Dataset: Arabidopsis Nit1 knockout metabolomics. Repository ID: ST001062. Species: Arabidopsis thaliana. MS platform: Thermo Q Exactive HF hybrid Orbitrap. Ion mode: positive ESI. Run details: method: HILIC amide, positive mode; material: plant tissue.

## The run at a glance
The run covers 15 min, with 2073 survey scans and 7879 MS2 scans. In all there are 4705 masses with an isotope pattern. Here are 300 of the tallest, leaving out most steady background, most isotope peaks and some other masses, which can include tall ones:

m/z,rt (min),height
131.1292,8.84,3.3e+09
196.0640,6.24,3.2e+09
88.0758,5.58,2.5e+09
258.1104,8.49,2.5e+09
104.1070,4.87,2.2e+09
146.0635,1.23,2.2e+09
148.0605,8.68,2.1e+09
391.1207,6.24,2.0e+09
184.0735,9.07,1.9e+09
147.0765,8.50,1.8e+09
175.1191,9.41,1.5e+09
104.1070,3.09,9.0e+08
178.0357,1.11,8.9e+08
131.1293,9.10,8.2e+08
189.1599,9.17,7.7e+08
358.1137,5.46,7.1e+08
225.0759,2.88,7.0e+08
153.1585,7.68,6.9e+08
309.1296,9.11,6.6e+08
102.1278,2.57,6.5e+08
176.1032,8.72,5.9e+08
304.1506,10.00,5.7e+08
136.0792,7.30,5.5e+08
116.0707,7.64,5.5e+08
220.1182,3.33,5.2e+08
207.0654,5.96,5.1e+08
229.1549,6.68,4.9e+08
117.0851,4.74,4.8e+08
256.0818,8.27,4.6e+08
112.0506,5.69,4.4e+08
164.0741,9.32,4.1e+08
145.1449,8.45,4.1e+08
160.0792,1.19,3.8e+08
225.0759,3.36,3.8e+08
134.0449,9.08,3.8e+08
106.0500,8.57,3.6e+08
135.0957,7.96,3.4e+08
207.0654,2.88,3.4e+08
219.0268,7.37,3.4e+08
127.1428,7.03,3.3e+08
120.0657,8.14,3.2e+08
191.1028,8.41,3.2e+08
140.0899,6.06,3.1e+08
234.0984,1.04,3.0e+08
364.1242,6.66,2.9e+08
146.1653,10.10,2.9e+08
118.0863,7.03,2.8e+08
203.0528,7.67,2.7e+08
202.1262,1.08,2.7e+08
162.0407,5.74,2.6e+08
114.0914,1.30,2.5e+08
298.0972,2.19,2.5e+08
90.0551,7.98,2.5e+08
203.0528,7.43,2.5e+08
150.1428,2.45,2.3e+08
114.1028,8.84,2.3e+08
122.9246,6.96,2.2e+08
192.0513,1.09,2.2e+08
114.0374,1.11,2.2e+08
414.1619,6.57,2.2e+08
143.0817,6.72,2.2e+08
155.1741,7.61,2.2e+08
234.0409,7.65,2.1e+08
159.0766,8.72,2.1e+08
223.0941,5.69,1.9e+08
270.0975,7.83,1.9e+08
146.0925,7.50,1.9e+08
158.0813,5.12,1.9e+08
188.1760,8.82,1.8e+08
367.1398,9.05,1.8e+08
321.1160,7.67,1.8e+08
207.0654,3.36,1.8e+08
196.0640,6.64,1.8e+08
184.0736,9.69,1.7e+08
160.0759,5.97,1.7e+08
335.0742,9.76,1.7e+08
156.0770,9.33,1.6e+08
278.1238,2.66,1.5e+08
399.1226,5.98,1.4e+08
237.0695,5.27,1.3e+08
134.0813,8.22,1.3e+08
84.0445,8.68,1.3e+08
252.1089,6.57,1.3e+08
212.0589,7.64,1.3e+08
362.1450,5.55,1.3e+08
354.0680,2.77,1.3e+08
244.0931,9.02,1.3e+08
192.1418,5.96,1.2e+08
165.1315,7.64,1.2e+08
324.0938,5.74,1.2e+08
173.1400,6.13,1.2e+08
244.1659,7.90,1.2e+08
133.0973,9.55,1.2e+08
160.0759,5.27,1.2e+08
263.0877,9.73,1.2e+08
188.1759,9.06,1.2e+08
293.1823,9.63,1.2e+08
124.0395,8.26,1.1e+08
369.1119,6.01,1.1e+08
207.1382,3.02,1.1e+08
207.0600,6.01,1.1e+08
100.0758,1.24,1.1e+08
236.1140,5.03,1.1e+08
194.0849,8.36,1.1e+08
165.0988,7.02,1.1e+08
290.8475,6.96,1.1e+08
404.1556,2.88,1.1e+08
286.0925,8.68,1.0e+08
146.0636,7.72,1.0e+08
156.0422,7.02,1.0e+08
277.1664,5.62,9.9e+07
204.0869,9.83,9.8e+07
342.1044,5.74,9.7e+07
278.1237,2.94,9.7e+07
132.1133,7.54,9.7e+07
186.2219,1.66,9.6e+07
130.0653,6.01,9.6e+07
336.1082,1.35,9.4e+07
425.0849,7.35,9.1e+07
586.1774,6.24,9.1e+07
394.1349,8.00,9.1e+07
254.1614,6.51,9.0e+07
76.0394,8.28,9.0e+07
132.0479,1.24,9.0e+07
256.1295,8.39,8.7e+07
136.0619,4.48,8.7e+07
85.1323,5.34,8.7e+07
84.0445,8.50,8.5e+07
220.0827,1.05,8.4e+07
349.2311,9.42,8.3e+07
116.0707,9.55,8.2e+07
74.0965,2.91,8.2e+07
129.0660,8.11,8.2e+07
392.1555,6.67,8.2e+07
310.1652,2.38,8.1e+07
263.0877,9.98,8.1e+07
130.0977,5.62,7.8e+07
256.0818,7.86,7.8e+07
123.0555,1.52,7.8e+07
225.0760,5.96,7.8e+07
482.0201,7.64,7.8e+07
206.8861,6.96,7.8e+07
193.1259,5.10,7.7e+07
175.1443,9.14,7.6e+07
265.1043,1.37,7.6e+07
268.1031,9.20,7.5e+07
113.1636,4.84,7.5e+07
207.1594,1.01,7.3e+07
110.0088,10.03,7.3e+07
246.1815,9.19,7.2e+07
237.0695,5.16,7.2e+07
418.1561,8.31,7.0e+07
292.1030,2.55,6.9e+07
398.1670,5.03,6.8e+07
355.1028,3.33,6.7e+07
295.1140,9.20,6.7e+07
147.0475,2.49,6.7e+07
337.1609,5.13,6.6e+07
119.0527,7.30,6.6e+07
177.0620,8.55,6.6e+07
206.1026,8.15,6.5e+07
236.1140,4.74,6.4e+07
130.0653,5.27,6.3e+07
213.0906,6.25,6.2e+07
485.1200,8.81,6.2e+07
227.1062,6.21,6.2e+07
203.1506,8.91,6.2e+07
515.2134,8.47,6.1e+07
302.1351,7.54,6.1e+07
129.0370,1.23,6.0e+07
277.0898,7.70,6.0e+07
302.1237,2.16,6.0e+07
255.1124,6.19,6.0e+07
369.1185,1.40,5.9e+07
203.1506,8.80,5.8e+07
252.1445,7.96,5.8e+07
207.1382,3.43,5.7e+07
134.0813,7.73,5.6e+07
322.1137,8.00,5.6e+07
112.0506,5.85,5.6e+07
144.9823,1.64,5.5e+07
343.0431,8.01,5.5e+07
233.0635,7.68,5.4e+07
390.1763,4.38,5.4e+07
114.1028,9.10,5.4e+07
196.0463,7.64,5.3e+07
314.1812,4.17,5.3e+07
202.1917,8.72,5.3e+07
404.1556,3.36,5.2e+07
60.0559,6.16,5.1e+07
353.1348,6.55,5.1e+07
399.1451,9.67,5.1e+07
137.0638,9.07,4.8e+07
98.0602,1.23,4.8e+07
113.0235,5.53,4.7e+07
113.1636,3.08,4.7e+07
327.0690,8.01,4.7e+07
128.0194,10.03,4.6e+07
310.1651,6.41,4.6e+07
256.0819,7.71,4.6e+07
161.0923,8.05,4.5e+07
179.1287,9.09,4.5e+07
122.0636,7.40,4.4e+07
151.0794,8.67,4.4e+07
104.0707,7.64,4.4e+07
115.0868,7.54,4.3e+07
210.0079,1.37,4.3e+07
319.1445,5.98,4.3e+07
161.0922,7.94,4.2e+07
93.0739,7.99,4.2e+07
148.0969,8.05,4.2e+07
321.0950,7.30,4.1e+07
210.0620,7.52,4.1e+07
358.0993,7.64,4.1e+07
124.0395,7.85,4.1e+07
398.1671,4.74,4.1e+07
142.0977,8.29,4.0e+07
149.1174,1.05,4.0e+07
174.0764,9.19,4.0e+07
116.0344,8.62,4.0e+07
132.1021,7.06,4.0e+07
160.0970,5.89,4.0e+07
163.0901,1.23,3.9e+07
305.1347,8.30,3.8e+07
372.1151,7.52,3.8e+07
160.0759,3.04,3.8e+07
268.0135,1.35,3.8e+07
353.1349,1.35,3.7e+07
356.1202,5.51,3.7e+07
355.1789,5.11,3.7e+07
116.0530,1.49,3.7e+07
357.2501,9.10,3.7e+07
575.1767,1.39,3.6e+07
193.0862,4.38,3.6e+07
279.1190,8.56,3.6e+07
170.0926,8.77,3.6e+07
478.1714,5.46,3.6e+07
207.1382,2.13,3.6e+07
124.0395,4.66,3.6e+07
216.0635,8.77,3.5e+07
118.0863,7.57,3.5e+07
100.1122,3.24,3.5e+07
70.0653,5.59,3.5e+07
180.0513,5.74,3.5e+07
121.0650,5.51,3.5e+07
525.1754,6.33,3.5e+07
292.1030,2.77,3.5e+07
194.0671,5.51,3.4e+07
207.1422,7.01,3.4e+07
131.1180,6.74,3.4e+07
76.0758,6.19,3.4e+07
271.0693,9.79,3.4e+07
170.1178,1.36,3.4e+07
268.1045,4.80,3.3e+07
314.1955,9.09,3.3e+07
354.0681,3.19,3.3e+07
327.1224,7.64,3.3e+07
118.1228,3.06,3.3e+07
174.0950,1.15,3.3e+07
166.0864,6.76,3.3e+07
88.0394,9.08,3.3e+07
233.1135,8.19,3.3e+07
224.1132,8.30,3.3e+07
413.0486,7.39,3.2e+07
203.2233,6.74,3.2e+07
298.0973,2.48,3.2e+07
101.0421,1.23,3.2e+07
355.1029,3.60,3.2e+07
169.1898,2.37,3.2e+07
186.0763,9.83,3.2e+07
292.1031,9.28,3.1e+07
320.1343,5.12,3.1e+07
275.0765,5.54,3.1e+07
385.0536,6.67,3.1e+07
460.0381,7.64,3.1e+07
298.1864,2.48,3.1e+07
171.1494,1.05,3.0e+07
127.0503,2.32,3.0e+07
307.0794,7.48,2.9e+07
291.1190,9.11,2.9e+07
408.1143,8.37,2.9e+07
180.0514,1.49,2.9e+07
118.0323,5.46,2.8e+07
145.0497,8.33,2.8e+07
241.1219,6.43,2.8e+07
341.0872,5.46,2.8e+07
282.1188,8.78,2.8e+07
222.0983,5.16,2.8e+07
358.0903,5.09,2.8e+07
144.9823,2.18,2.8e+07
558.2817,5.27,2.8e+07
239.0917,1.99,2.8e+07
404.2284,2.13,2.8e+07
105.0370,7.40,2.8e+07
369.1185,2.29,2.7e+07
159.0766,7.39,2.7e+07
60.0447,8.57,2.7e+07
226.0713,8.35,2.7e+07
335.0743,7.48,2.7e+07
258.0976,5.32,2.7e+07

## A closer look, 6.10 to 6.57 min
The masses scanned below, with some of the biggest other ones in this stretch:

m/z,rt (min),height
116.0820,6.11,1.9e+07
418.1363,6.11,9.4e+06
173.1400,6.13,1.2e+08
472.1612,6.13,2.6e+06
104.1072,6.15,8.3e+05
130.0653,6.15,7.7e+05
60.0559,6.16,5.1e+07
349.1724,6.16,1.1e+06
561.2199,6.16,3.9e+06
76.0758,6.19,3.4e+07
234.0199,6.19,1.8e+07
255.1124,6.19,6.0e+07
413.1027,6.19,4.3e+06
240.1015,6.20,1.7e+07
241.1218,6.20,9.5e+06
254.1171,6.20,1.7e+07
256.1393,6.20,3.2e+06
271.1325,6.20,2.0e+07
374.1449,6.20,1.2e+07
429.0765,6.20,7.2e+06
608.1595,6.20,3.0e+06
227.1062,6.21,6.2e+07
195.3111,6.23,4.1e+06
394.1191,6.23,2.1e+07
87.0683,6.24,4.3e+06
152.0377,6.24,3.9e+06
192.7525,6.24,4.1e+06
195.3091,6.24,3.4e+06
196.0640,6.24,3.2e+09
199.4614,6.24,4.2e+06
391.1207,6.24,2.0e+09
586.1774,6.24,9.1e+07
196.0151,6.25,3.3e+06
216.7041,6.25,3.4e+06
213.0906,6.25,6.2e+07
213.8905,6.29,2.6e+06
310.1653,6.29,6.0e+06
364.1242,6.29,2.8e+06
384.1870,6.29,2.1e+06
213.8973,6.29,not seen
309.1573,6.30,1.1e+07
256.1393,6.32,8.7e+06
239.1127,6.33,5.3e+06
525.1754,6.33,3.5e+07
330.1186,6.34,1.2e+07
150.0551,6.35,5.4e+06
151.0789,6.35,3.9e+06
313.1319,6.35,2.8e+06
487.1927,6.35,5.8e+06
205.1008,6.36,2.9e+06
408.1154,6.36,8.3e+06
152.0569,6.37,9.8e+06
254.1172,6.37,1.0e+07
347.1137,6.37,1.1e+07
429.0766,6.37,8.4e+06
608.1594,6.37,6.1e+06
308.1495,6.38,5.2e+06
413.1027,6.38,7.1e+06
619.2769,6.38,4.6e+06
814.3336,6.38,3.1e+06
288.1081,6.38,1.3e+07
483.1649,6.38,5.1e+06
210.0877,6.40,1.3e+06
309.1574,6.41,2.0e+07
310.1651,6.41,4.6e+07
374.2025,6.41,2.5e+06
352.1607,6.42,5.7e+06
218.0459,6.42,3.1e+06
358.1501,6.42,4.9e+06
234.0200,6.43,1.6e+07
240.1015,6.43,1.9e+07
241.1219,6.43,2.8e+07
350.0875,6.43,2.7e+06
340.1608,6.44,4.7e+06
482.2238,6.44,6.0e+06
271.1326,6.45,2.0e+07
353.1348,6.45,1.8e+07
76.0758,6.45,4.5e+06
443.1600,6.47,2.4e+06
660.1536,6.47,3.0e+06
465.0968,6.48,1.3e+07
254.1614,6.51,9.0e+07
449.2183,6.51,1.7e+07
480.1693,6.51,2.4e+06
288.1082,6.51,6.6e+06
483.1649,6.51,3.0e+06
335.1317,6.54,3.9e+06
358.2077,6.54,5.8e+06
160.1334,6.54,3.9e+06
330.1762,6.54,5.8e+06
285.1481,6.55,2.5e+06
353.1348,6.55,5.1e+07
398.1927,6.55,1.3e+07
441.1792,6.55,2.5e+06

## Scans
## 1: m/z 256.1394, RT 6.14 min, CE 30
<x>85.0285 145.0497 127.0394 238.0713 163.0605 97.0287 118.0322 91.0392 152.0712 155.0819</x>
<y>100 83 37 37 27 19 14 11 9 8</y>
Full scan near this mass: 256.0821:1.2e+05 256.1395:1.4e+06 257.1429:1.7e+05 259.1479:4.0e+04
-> [M+NH4]+ of C9H18O7; a weak lead is 2-Hydroxypropyl beta-D-glucopyranoside, CC(O)COC1OC(CO)C(O)C(O)C1O or something close to it. (p = 0.52). Class: Organooxygen compounds.
Chance of each structure for C9H18O7 [M+NH4]+: 0.24 2-Hydroxypropyl beta-D-glucopyranoside, CC(O)COC1OC(CO)C(O)C(O)C1O; 0.76 other
Assigned peaks: 85.0285 = C4H5O2+; 91.0392 = C3H7O3+; 97.0287 = C5H5O2+; 127.0394 = C6H7O3+; 145.0497 = C6H9O4+; 152.0712 = C8H10NO2+; 163.0605 = C6H11O5+

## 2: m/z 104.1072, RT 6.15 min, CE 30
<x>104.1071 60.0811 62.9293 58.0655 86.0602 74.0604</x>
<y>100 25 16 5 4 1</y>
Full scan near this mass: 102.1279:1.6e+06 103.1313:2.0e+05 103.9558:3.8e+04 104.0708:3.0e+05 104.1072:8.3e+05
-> Likely Choline, C[N+](C)(C)CCO or a close isomer (C5H14NO, [M]+). (p = 0.83). Class: Organonitrogen compounds.
Chance of each structure for C5H14NO [M]+: 0.46 Choline, C[N+](C)(C)CCO; 0.54 other
Assigned peaks: 58.0655 = C3H8N+ loss of C2H6O; 60.0811 = C3H10N+ loss of C2H4O; 104.1071 = precursor

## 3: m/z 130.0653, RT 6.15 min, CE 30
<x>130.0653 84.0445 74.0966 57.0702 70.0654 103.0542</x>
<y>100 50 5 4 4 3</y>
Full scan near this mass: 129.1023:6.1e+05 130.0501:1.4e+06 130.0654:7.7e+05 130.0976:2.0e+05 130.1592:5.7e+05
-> Composition C9H8N+; not identified further. This scan alone may not settle the call. The spectrum may be mixed.

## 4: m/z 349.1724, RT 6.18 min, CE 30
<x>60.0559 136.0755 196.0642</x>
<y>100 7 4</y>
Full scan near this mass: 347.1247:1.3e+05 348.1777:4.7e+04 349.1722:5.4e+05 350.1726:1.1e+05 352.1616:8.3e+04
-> Ranked ion formulas (unconfirmed): C13H25N4O7+, score 0.18. Fragments with one fitting formula: 136.0755 C8H10NO+.

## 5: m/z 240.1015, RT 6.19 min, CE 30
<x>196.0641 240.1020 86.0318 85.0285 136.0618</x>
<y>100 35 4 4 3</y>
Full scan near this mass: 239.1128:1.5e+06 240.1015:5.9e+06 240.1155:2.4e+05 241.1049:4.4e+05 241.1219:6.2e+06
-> Ranked ion formulas (unconfirmed): C7H18N3O4S+, score 0.75. Top candidate: [M+H]+ of C7H17N3O4S. Assuming C7H18N3O4S+: peaks explained: 196.0641 C6H14NO4S+, 85.0285 C4H5O2+.

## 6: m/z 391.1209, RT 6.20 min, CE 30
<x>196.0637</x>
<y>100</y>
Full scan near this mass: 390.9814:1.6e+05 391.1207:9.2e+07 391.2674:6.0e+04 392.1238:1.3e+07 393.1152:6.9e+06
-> [2M+H]+ of C6H13NO4S, probably MES, O=S(=O)(O)CCN1CCOCC1. This ion alone may not settle the call. (p = 0.88).
Assigned peaks: 196.0637 = C6H14NO4S+

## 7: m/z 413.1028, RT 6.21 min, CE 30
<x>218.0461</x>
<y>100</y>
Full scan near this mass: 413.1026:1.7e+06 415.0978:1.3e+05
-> [2M+Na]+ of C6H13NO4S; a weak lead is MES, O=S(=O)(O)CCN1CCOCC1 or something close to it. This ion alone may not settle the call. (p = 0.67).
Assigned peaks: 218.0461 = C6H13NNaO4S+

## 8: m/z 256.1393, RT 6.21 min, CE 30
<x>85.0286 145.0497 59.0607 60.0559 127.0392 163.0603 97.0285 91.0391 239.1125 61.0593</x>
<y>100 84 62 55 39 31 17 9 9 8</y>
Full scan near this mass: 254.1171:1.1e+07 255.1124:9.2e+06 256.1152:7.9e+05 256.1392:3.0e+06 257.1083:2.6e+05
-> [M+NH4]+ of C9H18O7; a weak lead is 2-Hydroxypropyl beta-D-glucopyranoside, CC(O)COC1OC(CO)C(O)C(O)C1O or something close to it. (p = 0.54). Class: Organooxygen compounds.
Chance of each structure for C9H18O7 [M+NH4]+: 0.24 2-Hydroxypropyl beta-D-glucopyranoside, CC(O)COC1OC(CO)C(O)C(O)C1O; 0.76 other
Assigned peaks: 85.0286 = C4H5O2+; 91.0391 = C3H7O3+; 97.0285 = C5H5O2+; 127.0392 = C6H7O3+; 145.0497 = C6H9O4+; 163.0603 = C6H11O5+; 239.1125 = C9H19O7+ loss of NH3

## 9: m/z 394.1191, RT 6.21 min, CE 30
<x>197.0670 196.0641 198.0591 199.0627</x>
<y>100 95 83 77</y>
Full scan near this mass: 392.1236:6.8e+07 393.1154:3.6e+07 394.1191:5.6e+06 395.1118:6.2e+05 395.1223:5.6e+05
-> Unknown.

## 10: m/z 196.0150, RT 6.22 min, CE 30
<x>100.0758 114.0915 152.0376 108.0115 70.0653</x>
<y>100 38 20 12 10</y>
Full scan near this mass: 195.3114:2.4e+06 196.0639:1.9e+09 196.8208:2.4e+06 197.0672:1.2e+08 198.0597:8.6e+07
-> Not annotated. The spectrum may be mixed.

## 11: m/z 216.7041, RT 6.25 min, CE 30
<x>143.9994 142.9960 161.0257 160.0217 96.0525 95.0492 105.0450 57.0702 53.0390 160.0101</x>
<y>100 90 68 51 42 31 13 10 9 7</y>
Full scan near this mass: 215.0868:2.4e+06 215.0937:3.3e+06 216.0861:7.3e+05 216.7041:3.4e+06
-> Not annotated.

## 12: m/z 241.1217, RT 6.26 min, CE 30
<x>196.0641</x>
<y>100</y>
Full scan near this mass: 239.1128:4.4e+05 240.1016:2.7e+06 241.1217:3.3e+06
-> Composition C8H21N2O4S+; not identified further. This scan alone may not settle the call. (p = 0.92).
Assigned peaks: 196.0641 = C6H14NO4S+ loss of C2H7N

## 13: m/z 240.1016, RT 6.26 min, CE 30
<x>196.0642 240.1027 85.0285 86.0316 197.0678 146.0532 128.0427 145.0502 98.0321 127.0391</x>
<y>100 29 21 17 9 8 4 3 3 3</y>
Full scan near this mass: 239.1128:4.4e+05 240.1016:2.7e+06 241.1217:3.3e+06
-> Ranked ion formulas (unconfirmed): C7H18N3O4S+, score 0.34.

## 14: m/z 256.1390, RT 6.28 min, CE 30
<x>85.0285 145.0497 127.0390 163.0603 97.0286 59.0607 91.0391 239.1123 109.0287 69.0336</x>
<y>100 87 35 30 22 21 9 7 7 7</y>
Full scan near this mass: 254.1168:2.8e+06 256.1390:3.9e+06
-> [M+NH4]+ of C9H18O7; a weak lead is 2-Hydroxypropyl beta-D-glucopyranoside, CC(O)COC1OC(CO)C(O)C(O)C1O or something close to it. (p = 0.54). Class: Organooxygen compounds.
Chance of each structure for C9H18O7 [M+NH4]+: 0.24 2-Hydroxypropyl beta-D-glucopyranoside, CC(O)COC1OC(CO)C(O)C(O)C1O; 0.76 other
Assigned peaks: 69.0336 = C4H5O+; 85.0285 = C4H5O2+; 91.0391 = C3H7O3+; 97.0286 = C5H5O2+; 109.0287 = C6H5O2+; 127.0390 = C6H7O3+; 145.0497 = C6H9O4+; 163.0603 = C6H11O5+; 239.1123 = C9H19O7+ loss of NH3

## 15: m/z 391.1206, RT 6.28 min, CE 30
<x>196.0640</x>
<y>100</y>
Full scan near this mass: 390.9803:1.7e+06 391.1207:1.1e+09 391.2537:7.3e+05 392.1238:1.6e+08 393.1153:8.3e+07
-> [2M+H]+ of C6H13NO4S, probably MES, O=S(=O)(O)CCN1CCOCC1. This ion alone may not settle the call. (p = 0.88).
Assigned peaks: 196.0640 = C6H14NO4S+

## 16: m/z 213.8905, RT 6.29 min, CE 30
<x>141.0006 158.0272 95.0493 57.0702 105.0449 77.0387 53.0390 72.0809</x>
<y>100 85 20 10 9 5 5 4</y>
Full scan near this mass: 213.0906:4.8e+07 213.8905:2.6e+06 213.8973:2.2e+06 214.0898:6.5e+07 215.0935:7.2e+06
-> Not annotated. The spectrum may be mixed.

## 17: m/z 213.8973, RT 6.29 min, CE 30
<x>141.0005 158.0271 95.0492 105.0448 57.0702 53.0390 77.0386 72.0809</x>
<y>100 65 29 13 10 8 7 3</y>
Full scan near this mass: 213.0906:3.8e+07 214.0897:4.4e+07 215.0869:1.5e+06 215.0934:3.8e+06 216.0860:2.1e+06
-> Unknown.

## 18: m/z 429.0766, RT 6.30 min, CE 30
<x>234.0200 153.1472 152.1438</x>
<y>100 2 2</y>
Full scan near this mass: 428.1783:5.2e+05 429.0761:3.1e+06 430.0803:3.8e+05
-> Best ion formula, uncertain: C12H26KN2O8S2+. This ion alone may not settle the call. (p = 0.75).
Assigned peaks: 234.0200 = C6H13KNO4S+

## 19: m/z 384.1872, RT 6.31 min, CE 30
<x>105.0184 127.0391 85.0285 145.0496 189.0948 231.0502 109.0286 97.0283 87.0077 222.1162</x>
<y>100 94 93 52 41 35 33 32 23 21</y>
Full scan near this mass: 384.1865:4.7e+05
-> Likely formula C15H26O10 ([M+NH4]+, ion C15H30NO10+). (p = 0.99). Class: Organooxygen compounds.
Chance of each structure for C15H26O10 [M+NH4]+: 0.19 CCCCOCCOC1OC(COC(=O)CC(=O)O)C(O)C(O)C1O (in silico); 0.81 other
Assigned peaks: 85.0285 = C4H5O2+; 87.0077 = C3H3O3+; 97.0283 = C5H5O2+; 105.0184 = C3H5O4+; 109.0286 = C6H5O2+; 127.0391 = C6H7O3+; 145.0496 = C6H9O4+

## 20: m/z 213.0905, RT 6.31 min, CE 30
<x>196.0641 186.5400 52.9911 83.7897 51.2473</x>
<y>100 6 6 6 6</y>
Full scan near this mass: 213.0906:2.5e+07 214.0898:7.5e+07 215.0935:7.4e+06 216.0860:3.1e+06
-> Comes out with scan 6, and the two masses fit one molecule, C6H13NO4S, as [2M+H]+ there and [M+NH4]+ here. That would make the ion C6H17N2O4S+.
Assigned peaks: 196.0641 = C6H14NO4S+ loss of NH3

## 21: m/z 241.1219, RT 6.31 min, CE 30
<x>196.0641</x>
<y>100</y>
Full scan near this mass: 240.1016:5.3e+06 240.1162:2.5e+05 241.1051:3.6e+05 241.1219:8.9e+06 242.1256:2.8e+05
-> Composition C8H21N2O4S+; not identified further. This scan alone may not settle the call. (p = 0.92).
Assigned peaks: 196.0641 = C6H14NO4S+ loss of C2H7N

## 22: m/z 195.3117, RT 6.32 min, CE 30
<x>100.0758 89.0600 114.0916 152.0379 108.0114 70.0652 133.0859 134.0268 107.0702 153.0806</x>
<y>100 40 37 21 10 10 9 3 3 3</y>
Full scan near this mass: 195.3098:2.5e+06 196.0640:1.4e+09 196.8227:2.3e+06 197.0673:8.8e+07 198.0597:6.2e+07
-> No annotation.

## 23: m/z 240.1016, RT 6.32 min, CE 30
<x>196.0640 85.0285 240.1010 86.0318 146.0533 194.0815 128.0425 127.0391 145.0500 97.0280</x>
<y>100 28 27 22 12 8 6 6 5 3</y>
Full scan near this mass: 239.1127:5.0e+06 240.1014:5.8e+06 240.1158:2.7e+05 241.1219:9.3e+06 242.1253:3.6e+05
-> Ranked ion formulas (unconfirmed): C7H18N3O4S+, score 0.29. Fragments with one fitting formula: 85.0285 C4H5O2+.

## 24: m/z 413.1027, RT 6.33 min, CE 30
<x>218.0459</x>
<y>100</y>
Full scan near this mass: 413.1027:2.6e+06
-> Likely MES, O=S(=O)(O)CCN1CCOCC1 or a close isomer (C6H13NO4S, [2M+Na]+). This ion alone may not settle the call. (p = 0.71)

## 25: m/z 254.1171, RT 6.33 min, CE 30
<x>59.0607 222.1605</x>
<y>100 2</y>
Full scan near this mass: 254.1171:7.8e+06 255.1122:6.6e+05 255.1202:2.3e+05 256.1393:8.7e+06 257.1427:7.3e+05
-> Best ion formula, uncertain: C8H20N3O4S+. This scan alone may not settle the call. (p = 0.79).
Assigned peaks: 59.0607 = C2H7N2+

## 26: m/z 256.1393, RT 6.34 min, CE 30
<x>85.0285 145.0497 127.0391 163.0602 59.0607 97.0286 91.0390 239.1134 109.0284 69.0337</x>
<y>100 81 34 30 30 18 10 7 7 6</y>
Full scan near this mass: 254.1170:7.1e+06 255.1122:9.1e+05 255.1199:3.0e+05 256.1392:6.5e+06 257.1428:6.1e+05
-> [M+NH4]+ of C9H18O7; a weak lead is 2-Hydroxypropyl beta-D-glucopyranoside, CC(O)COC1OC(CO)C(O)C(O)C1O or something close to it. (p = 0.54). Class: Organooxygen compounds.
Chance of each structure for C9H18O7 [M+NH4]+: 0.24 2-Hydroxypropyl beta-D-glucopyranoside, CC(O)COC1OC(CO)C(O)C(O)C1O; 0.76 other
Assigned peaks: 69.0337 = C4H5O+; 85.0285 = C4H5O2+; 91.0390 = C3H7O3+; 97.0286 = C5H5O2+; 109.0284 = C6H5O2+; 127.0391 = C6H7O3+; 145.0497 = C6H9O4+; 163.0602 = C6H11O5+; 239.1134 = C9H19O7+ loss of NH3

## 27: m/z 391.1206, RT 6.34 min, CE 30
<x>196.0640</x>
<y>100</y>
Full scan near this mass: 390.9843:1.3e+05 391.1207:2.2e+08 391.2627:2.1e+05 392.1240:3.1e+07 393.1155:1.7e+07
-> [2M+H]+ of C6H13NO4S, probably MES, O=S(=O)(O)CCN1CCOCC1. This ion alone may not settle the call. (p = 0.87).
Assigned peaks: 196.0640 = C6H14NO4S+

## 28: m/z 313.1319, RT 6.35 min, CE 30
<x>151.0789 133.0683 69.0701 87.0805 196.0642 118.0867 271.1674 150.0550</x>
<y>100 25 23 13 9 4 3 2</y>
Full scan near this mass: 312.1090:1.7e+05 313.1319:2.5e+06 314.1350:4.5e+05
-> Likely formula C12H24O7S ([M+H]+, ion C12H25O7S+). (p = 0.76).
Chance of each structure for C12H24O7S [M+H]+: 0.14 C[S+]([O-])CCCCCOC1OC(CO)C(O)C(O)C1O (in silico); 0.86 other
Assigned peaks: 69.0701 = C5H9+; 87.0805 = C5H11O+; 133.0683 = C6H13OS+; 151.0789 = C6H15O2S+

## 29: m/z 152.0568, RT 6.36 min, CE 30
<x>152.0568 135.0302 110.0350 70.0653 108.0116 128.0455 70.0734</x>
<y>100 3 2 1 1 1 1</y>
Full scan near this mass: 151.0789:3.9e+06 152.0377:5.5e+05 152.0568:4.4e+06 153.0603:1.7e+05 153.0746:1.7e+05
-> Composition C5H6N5O+; not identified further.

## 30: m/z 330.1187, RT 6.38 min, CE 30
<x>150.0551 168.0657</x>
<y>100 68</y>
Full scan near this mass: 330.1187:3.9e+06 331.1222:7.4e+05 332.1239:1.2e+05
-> Likely formula C14H19NO8 ([M+H]+, ion C14H20NO8+). (p = 0.96).
Assigned peaks: 150.0551 = C8H8NO2+; 168.0657 = C8H10NO3+

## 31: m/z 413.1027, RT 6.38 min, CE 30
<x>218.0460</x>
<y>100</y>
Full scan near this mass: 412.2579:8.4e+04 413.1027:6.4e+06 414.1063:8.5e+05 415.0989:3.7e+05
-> [2M+Na]+ of C6H13NO4S; a weak lead is MES, O=S(=O)(O)CCN1CCOCC1 or something close to it. This ion alone may not settle the call. (p = 0.65)

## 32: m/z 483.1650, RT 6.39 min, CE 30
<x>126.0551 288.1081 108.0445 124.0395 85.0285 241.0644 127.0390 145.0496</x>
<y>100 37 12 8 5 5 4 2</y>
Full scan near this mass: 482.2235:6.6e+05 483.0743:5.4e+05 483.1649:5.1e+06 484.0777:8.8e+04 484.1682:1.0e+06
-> Ranked ion formulas (unconfirmed): C18H31N2O11S+, score 0.30. Fragments with one fitting formula: 126.0551 C6H8NO2+, 124.0395 C6H6NO2+, 108.0445 C6H6NO+, 85.0285 C4H5O2+.

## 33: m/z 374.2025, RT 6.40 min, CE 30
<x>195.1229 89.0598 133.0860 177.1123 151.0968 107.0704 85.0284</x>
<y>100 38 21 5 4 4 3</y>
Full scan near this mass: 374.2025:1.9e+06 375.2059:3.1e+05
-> [M+NH4]+ of C14H28O10; a weak lead is OCCOCCOCCOCCOC1OC(CO)C(O)C(O)C1O or something close to it. (p = 0.69). Class: Organooxygen compounds.
Assigned peaks: 89.0598 = C4H9O2+; 133.0860 = C6H13O3+; 151.0968 = C6H15O4+; 177.1123 = C8H17O4+; 195.1229 = C8H19O5+

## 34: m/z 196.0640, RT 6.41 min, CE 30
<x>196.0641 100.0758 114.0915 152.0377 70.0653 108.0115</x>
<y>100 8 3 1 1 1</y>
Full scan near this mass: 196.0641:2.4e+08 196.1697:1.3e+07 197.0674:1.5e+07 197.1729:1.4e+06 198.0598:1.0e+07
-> This mass peaks at the same time as that of scan 6, and the two masses fit one molecule, C6H13NO4S, as [2M+H]+ there and [M+H]+ here. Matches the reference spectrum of MES. Formula C6H13NO4S, ion [M+H]+, structure O=S(=O)(O)CCN1CCOCC1. (Organoheterocyclic compounds / Oxazinanes).
Assigned peaks: 70.0653 = C4H8N+; 100.0758 = C5H10NO+ methylene-morpholinium; 108.0115 = C2H6NO2S+ loss of C4H8O2; 114.0915 = C6H12NO+ (*CCN1CCOCC1); 152.0377 = C4H10NO3S+ loss of C2H4O; 196.0641 = precursor

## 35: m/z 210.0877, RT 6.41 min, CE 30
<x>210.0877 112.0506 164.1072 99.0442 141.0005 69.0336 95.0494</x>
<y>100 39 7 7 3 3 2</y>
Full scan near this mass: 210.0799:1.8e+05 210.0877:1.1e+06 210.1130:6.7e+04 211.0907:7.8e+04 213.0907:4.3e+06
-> Composition C9H12N3O3+; not identified further. (p = 0.92).
Assigned peaks: 69.0336 = C4H5O+; 99.0442 = C5H7O2+; 112.0506 = C4H6N3O+ loss of C5H6O2; 210.0877 = precursor

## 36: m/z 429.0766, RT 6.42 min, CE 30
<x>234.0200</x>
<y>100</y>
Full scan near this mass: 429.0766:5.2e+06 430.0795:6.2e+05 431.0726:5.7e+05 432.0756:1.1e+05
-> Appears at about the same time as scan 24, and together they fit one molecule, C6H13NO4S, as [2M+Na]+ there and [2M+K]+ here. That would make the ion C12H26KN2O8S2+.
Assigned peaks: 234.0200 = C6H13KNO4S+

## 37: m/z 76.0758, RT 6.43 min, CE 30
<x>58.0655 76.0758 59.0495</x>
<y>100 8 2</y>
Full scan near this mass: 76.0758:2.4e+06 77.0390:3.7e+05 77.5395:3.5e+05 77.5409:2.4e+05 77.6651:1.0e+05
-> [M+H]+ of C3H9NO, probably 1-Amino-2-propanol, CC(O)CN. (p = 0.73). Class: Organonitrogen compounds.
Chance of each structure for C3H9NO [M+H]+: 0.73 1-Amino-2-propanol, CC(O)CN; 0.08 3-Amino-1-propanol, NCCCO; 0.06 Alaninol, CC(N)CO; 0.13 other
Assigned peaks: 58.0655 = C3H8N+ loss of H2O; 76.0758 = precursor

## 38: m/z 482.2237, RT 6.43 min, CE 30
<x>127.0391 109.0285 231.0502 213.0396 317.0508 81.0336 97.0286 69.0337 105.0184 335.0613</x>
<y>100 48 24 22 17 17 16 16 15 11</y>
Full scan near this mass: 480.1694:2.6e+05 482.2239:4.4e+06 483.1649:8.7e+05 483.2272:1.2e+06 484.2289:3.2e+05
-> Likely formula C20H32O12 ([M+NH4]+, ion C20H36NO12+). (p = 0.99).
Assigned peaks: 69.0337 = C4H5O+; 81.0336 = C5H5O+; 97.0286 = C5H5O2+; 105.0184 = C3H5O4+; 109.0285 = C6H5O2+; 127.0391 = C6H7O3+; 213.0396 = C9H9O6+; 231.0502 = C9H11O7+

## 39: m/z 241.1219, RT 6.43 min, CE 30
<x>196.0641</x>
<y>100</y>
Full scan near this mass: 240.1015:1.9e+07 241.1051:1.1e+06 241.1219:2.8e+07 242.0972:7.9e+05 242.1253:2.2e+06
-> Composition C8H21N2O4S+; not identified further. This scan alone may not settle the call. (p = 0.92).
Assigned peaks: 196.0641 = C6H14NO4S+ loss of C2H7N

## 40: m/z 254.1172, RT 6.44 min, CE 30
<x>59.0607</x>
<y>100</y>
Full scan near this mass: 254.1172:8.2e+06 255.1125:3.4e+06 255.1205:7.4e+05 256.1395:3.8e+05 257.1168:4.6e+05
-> Best ion formula, uncertain: C8H20N3O4S+. This scan alone may not settle the call. (p = 0.79).
Assigned peaks: 59.0607 = C2H7N2+

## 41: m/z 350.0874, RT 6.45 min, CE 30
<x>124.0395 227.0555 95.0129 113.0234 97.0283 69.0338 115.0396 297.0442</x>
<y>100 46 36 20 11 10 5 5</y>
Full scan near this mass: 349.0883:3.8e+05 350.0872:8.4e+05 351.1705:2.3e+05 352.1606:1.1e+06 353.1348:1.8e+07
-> Best ion formula, uncertain: C16H16NO8+. (p = 0.78).
Assigned peaks: 69.0338 = C4H5O+; 95.0129 = C5H3O2+; 97.0283 = C5H5O2+; 113.0234 = C5H5O3+; 115.0396 = C5H7O3+; 124.0395 = C6H6NO2+; 227.0555 = C10H11O6+

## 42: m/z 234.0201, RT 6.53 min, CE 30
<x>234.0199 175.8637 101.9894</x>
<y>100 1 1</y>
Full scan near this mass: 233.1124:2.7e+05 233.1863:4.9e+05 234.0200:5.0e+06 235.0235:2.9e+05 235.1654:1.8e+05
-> Composition C6H13KNO4S+; not identified further. This ion alone may not settle the call.

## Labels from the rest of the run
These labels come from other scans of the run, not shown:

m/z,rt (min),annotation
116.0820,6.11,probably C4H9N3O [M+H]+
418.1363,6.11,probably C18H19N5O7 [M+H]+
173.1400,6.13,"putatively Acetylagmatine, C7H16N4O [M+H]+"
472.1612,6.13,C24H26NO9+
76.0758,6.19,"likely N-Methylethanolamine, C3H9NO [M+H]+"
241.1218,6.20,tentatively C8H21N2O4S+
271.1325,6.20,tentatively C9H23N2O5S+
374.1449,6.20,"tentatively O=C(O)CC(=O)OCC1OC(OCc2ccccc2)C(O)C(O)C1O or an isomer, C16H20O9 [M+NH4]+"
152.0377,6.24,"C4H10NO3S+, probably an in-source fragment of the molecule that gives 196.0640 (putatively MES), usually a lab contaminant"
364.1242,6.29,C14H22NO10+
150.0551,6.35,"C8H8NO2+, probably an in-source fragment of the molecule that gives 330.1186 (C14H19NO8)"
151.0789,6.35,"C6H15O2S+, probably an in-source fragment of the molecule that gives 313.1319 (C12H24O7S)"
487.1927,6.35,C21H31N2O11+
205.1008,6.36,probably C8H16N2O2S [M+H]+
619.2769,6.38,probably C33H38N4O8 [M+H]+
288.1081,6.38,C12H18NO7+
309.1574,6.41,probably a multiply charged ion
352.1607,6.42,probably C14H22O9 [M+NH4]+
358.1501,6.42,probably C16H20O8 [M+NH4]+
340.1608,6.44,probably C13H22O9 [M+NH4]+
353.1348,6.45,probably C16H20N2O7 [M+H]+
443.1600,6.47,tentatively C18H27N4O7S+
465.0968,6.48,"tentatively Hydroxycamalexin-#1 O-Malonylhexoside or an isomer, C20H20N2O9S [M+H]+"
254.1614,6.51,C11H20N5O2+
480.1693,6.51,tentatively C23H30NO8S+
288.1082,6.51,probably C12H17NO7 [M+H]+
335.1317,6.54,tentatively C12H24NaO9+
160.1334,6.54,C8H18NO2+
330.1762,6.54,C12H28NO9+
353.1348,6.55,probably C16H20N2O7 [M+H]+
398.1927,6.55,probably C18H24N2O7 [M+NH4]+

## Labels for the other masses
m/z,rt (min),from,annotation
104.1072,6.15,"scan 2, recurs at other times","likely Choline or an isomer, C5H14NO [M]+ (perhaps background, or a peak's tail)"
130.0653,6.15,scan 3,probably C9H8N+ (the spectrum may be mixed)
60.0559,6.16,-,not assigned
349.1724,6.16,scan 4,not assigned
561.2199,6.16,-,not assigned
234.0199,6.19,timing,"probably [M+K]+ of the molecule that gives 413.1027 (tentatively MES or an isomer), usually a lab contaminant"
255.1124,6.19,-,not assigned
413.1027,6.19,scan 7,"tentatively MES or an isomer, C6H13NO4S [2M+Na]+, usually a lab contaminant"
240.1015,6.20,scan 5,not assigned
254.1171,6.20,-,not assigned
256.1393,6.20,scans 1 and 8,"tentatively 2-Hydroxypropyl beta-D-glucopyranoside or an isomer, C9H18O7 [M+NH4]+"
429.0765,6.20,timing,"probably [2M+K]+ of the molecule that gives 413.1027 (tentatively MES or an isomer), usually a lab contaminant"
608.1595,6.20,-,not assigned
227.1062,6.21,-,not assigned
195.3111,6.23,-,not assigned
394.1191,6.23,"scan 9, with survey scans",probably an isotope peak of 391.1207
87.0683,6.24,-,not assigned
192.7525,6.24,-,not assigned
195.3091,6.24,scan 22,not assigned
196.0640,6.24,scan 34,"putatively MES, C6H13NO4S [M+H]+, usually a lab contaminant"
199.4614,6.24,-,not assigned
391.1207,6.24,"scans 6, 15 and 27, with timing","probably [2M+H]+ of the molecule that gives 196.0640 (putatively MES), usually a lab contaminant"
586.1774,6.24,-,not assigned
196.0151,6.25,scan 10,not assigned
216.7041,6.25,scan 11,not assigned
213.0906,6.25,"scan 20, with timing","probably [M+NH4]+ of the molecule that gives 196.0640 (putatively MES), usually a lab contaminant"
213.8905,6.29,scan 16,not assigned
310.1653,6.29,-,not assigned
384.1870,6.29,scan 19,probably C15H26O10 [M+NH4]+
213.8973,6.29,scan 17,not assigned
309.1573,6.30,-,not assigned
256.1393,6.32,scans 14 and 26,"tentatively 2-Hydroxypropyl beta-D-glucopyranoside or an isomer, C9H18O7 [M+NH4]+"
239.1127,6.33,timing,probably [M+H]+ of the molecule that gives 256.1393 (tentatively 2-Hydroxypropyl beta-D-glucopyranoside or an isomer)
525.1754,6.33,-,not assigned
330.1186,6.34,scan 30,probably C14H19NO8 [M+H]+
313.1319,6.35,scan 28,probably C12H24O7S [M+H]+
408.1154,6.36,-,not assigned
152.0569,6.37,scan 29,probably C5H6N5O+
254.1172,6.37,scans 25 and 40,tentatively C8H20N3O4S+
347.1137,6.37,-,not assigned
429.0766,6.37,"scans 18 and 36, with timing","probably [2M+K]+ of the molecule that gives 413.1027 (likely MES or an isomer), usually a lab contaminant"
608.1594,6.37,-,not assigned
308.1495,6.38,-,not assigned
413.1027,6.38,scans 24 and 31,"likely MES or an isomer, C6H13NO4S [2M+Na]+, usually a lab contaminant"
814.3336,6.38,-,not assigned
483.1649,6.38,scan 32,not assigned
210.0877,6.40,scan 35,C9H12N3O3+
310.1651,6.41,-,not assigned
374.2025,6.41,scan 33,"tentatively OCCOCCOCCOCCOC1OC(CO)C(O)C(O)C1O or an isomer, C14H28O10 [M+NH4]+, usually a lab contaminant"
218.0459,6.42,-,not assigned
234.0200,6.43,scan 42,probably C6H13KNO4S+
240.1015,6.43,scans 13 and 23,not assigned
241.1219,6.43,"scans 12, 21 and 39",probably C8H21N2O4S+
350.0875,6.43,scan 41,tentatively C16H16NO8+
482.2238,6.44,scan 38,probably C20H32O12 [M+NH4]+
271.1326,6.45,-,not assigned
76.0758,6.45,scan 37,"likely 1-Amino-2-propanol, C3H9NO [M+H]+"
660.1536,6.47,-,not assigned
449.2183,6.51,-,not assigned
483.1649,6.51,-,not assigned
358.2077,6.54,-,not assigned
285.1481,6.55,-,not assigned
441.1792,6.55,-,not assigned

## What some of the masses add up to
- At 6.19 min, 3 masses probably come from one molecule, tentatively MES or an isomer (C6H13NO4S), usually a lab contaminant: 413.1027 [2M+Na]+, 234.0199 [M+K]+ and 429.0765 [2M+K]+.
- At 6.24 min, 4 masses probably come from one molecule, putatively MES (C6H13NO4S), usually a lab contaminant: 196.0640 [M+H]+, 213.0906 [M+NH4]+, 391.1207 [2M+H]+ and 152.0377 fragment.
- At 6.32 min, 2 masses probably come from one molecule, tentatively 2-Hydroxypropyl beta-D-glucopyranoside or an isomer (C9H18O7): 256.1393 [M+NH4]+ and 239.1127 [M+H]+.
- At 6.34 min, 2 masses probably come from one molecule, C14H19NO8: 330.1186 [M+H]+ and 150.0551 fragment.
- At 6.35 min, 2 masses probably come from one molecule, C12H24O7S: 313.1319 [M+H]+ and 151.0789 fragment.
- At 6.38 min, 2 masses probably come from one molecule, likely MES or an isomer (C6H13NO4S), usually a lab contaminant: 413.1027 [2M+Na]+ and 429.0766 [2M+K]+.